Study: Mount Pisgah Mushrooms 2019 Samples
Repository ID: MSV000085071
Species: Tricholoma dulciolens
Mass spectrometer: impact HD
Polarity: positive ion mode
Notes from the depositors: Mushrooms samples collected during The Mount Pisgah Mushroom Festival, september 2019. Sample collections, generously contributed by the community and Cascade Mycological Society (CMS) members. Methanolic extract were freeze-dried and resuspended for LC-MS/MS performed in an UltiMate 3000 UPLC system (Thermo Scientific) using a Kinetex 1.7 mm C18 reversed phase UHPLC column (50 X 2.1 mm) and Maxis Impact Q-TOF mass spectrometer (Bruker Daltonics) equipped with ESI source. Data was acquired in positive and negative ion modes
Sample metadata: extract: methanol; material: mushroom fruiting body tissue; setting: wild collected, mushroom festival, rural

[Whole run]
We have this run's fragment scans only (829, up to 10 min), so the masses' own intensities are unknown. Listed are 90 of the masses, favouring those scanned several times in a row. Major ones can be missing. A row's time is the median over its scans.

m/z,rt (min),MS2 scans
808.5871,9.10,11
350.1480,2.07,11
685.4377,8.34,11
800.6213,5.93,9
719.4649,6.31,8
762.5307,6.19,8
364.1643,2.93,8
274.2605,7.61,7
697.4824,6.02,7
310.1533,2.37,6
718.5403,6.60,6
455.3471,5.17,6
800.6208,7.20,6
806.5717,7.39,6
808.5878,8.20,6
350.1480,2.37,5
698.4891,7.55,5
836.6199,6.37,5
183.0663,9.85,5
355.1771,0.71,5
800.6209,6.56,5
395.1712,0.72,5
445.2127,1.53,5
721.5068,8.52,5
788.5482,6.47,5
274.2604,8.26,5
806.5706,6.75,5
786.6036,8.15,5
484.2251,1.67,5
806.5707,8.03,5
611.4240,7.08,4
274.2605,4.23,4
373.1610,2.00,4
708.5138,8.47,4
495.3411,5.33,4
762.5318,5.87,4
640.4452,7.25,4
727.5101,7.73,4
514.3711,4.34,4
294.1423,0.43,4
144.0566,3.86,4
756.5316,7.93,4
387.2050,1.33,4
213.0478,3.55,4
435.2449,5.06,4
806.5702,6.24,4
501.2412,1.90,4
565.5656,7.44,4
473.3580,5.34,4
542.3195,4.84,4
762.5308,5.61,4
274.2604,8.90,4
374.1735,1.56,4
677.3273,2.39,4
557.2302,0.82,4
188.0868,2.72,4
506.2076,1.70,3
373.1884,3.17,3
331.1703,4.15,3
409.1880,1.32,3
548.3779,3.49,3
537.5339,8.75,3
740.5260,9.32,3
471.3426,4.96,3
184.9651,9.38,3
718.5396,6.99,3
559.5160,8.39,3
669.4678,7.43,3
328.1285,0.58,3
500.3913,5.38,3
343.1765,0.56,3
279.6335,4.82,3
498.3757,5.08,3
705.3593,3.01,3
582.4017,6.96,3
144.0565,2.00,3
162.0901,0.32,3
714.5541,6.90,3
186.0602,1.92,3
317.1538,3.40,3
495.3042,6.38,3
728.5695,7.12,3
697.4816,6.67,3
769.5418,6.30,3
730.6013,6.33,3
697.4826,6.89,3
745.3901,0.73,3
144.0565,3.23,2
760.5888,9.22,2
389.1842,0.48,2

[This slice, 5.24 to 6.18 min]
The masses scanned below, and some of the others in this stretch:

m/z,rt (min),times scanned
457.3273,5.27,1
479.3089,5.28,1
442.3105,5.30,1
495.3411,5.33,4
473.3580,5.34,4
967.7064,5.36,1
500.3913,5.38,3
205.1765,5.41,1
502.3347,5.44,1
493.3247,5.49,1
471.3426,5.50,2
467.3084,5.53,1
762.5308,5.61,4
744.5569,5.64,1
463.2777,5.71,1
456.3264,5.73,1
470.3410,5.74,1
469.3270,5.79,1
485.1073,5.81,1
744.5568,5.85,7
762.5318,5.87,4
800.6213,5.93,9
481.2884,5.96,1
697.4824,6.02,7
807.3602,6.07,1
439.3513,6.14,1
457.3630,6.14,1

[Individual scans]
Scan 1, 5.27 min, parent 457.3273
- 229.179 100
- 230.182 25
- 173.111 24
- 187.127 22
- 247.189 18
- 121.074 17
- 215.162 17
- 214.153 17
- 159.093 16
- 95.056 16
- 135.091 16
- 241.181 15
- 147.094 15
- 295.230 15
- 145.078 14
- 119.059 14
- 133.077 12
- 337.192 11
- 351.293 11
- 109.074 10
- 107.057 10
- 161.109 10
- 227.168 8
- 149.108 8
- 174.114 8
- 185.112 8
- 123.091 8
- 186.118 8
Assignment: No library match. No confident formula. By mass alone: 149.108 C9H13N2+, 135.091 C8H11N2+.

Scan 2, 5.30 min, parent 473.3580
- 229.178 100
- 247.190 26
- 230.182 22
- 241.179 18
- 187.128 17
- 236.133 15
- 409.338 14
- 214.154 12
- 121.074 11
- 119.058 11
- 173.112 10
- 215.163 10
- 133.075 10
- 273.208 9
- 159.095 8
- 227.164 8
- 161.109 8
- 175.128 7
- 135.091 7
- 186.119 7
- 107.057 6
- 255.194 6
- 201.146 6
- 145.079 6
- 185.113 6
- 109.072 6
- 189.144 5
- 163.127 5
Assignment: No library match. No confident formula. By mass alone: 135.091 C8H11N2+, 133.075 C8H9N2+.

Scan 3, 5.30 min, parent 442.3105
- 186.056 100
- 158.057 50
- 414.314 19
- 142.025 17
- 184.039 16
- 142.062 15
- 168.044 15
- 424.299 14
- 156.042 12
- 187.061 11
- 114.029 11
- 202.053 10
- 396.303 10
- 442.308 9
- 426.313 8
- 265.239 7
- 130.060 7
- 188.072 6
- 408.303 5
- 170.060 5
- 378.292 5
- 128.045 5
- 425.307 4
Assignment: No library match. No confident formula. Mass differences fit H2O to 424.299, CO to 414.314.

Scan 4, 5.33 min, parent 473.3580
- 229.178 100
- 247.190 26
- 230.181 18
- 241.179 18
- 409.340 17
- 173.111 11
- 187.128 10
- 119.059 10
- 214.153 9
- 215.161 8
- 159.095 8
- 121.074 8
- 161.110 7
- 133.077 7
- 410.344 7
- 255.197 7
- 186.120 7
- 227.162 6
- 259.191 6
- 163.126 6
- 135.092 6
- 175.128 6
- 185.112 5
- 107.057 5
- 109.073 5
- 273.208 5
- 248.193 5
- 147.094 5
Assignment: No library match. No confident formula. Mass differences fit CH2O2 + H2O to 409.340. By mass alone: 135.092 C8H11N2+.

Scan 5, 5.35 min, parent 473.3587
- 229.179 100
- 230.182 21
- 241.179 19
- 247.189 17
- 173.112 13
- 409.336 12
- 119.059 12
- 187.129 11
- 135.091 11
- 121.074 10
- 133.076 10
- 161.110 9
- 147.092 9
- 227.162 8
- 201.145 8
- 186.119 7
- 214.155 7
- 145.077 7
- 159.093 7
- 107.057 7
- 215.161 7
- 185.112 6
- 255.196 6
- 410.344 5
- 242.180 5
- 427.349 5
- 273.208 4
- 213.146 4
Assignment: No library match. No confident formula. By mass alone: 147.092 C9H11N2+, 135.091 C8H11N2+, 133.076 C8H9N2+.

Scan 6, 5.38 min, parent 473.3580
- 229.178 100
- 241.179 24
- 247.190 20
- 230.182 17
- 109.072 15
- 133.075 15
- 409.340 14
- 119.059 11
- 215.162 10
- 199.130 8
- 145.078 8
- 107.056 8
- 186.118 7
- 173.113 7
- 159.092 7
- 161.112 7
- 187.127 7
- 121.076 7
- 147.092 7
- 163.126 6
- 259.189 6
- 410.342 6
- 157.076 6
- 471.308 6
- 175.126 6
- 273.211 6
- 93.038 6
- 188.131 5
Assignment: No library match. No confident formula. Mass differences fit CH2O2 + H2O to 409.340. By mass alone: 157.076 C10H9N2+, 147.092 C9H11N2+, 121.076 C7H9N2+.

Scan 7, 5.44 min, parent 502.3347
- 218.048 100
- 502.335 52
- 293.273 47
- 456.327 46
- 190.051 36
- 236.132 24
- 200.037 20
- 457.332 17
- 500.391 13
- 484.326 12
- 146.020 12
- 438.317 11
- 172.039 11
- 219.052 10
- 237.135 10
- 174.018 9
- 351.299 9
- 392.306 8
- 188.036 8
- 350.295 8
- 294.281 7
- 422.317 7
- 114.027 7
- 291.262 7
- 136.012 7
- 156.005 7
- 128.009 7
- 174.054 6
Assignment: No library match. No confident formula. Mass differences fit CH2O2 to 456.327, CH2O2 + H2O to 438.317.

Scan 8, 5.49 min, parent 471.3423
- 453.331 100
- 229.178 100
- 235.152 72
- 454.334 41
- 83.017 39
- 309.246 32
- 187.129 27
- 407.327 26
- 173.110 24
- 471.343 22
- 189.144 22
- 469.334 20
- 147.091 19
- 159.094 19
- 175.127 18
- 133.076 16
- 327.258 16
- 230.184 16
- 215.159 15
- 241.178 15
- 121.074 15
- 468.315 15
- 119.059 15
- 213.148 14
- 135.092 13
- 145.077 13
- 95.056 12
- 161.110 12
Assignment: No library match. No confident formula. Mass differences fit H2O to 453.331, CH2O2 + H2O to 407.327. By mass alone: 147.091 C9H11N2+, 133.076 C8H9N2+.

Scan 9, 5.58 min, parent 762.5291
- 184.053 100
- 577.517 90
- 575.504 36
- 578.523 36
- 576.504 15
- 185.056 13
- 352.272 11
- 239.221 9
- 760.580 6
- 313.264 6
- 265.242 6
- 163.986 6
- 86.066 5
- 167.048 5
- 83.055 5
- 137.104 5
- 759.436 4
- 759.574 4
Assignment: phosphatidylserine; PS 34:1; C40H76NO10P; [M+H]+. Only the total of carbons and double bonds is known.
Assigned peaks: 577.517 = C37H69O4+ loss of C3H8NO6P; 575.504 = C37H67O4+ loss of C3H10NO6P

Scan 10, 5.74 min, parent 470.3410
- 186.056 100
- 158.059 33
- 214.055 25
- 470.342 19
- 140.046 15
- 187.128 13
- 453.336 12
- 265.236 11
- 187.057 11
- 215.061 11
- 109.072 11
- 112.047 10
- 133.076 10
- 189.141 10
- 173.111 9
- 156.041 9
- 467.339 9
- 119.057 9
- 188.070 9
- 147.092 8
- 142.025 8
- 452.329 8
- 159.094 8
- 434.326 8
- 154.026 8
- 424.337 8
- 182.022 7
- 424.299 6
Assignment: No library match. No confident formula. By mass alone: 133.076 C8H9N2+.

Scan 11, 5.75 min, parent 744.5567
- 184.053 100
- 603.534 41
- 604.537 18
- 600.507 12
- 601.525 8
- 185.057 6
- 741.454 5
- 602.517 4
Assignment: Lipid: PE 36:2 (C41H78NO8P, [M+H]+). Sum composition; the individual chains are not resolved.
Assigned peaks: 603.534 = C39H71O4+ loss of C2H8NO4P; 602.517 = C38H68NO4+

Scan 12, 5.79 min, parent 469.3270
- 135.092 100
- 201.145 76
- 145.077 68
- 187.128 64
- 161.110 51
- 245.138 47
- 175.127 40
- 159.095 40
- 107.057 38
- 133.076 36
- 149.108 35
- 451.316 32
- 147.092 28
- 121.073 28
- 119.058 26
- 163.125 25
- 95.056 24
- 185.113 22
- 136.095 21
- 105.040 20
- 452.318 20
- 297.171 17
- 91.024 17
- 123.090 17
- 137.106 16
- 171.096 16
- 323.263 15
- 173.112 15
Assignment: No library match. No confident formula. Mass differences fit H2O to 451.316. By mass alone: 147.092 C9H11N2+, 135.092 C8H11N2+, 133.076 C8H9N2+.

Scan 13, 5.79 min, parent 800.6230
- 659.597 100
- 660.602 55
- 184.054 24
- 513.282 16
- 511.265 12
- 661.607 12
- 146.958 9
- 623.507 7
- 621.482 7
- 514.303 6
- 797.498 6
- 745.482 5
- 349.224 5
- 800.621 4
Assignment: Ion C45H87NO8P+, likely [M+H]+ of C45H86NO8P; structure open. Confidence 0.77. Likely class: Glycerophospholipids.
Assigned peaks: 800.621 = precursor; 660.602 = C39H83NO4P+ loss of C6H4O4; 659.597 = C43H79O4+ loss of C2H8NO4P

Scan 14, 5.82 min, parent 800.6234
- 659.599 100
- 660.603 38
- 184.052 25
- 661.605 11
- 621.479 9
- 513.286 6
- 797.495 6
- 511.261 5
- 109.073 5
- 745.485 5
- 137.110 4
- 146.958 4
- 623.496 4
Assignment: Ion C45H87NO8P+, likely [M+H]+ of C45H86NO8P; structure open. Confidence 0.77. Likely class: Glycerophospholipids.
Assigned peaks: 659.599 = C43H79O4+ loss of C2H8NO4P

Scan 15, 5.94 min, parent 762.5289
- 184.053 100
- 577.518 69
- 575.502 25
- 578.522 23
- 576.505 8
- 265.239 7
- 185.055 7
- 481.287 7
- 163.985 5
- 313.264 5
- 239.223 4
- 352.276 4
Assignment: Level 3: PS 34:1 | C40H76NO10P | [M+H]+. Only the total of carbons and double bonds is known.
Assigned peaks: 577.518 = C37H69O4+ loss of C3H8NO6P; 575.502 = C37H67O4+ loss of C3H10NO6P

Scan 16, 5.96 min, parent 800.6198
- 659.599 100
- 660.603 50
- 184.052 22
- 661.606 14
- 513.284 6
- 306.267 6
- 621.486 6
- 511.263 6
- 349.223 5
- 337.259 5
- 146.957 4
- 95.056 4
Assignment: PE 40:2, C45H86NO8P, [M+H]+; phosphatidylethanolamine by its class-specific fragments. Only the total of carbons and double bonds is known.
Assigned peaks: 659.599 = C43H79O4+ loss of C2H8NO4P; 621.486 = C34H70O7P+ loss of C11H17NO

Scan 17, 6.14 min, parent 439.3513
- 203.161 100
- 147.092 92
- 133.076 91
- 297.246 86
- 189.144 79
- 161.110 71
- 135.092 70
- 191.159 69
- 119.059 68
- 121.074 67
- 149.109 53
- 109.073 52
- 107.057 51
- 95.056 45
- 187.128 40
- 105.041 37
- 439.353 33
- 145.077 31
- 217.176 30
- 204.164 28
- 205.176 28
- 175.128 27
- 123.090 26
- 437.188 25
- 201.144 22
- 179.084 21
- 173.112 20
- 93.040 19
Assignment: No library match. No confident formula. By mass alone: 147.092 C9H11N2+, 135.092 C8H11N2+, 133.076 C8H9N2+.

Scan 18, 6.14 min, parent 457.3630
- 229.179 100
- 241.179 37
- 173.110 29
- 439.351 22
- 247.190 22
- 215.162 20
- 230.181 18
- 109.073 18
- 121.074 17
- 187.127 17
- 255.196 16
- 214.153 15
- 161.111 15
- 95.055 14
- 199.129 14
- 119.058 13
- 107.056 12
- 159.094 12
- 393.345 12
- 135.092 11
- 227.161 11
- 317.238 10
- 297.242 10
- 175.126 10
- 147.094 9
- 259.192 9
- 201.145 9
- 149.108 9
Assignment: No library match. No confident formula. Mass differences fit H2O to 439.351, CH2O2 + H2O to 393.345. By mass alone: 135.092 C8H11N2+.

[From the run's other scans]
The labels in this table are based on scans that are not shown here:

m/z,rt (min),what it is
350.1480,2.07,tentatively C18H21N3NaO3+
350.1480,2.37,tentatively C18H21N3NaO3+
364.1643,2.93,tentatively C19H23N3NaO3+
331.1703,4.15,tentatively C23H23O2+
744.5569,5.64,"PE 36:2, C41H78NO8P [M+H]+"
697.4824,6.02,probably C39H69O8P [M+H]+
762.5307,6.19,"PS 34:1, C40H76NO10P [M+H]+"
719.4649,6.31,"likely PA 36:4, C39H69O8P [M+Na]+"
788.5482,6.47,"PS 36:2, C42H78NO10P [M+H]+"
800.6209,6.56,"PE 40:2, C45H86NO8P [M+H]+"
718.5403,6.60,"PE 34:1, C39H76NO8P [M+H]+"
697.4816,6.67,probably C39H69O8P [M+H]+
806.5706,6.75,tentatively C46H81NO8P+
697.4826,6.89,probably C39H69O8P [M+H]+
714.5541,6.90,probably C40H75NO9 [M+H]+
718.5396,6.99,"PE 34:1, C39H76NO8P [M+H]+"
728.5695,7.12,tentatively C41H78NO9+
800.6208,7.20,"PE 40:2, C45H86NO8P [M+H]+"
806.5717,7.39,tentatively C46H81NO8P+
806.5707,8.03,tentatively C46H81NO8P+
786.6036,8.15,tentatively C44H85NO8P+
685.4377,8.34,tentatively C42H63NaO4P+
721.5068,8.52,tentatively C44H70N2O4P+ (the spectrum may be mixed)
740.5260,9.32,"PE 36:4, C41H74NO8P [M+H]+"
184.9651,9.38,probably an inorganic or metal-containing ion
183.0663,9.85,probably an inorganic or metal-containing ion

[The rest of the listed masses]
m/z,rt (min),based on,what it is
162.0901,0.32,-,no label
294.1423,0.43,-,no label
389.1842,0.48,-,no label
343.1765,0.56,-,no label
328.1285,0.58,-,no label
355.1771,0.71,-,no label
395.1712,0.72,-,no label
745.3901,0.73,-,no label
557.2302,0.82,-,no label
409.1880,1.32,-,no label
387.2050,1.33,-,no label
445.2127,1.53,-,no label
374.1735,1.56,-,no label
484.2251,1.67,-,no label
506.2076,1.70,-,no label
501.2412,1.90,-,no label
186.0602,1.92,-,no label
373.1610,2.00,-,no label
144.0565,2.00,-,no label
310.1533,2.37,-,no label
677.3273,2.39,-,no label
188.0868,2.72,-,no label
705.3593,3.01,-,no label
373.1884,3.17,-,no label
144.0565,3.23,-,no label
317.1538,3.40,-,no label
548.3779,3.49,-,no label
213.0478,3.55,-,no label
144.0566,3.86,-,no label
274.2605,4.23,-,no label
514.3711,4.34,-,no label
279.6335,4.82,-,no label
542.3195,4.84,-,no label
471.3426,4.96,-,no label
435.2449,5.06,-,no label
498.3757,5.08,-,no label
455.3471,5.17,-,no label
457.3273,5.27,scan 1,no label
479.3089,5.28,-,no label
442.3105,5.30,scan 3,no label
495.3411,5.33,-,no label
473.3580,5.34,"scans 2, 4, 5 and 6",no label
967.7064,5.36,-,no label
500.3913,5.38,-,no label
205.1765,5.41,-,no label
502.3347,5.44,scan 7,no label
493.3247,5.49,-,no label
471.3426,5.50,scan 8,no label
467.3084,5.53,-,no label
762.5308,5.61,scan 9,"PS 34:1, C40H76NO10P [M+H]+"
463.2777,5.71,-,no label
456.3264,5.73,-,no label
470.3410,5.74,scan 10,no label
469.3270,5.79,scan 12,no label
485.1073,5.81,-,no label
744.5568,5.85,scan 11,"PE 36:2, C41H78NO8P [M+H]+"
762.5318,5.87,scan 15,"PS 34:1, C40H76NO10P [M+H]+"
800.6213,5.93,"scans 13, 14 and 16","PE 40:2, C45H86NO8P [M+H]+"
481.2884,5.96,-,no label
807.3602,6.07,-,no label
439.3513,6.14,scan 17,no label
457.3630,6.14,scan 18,no label
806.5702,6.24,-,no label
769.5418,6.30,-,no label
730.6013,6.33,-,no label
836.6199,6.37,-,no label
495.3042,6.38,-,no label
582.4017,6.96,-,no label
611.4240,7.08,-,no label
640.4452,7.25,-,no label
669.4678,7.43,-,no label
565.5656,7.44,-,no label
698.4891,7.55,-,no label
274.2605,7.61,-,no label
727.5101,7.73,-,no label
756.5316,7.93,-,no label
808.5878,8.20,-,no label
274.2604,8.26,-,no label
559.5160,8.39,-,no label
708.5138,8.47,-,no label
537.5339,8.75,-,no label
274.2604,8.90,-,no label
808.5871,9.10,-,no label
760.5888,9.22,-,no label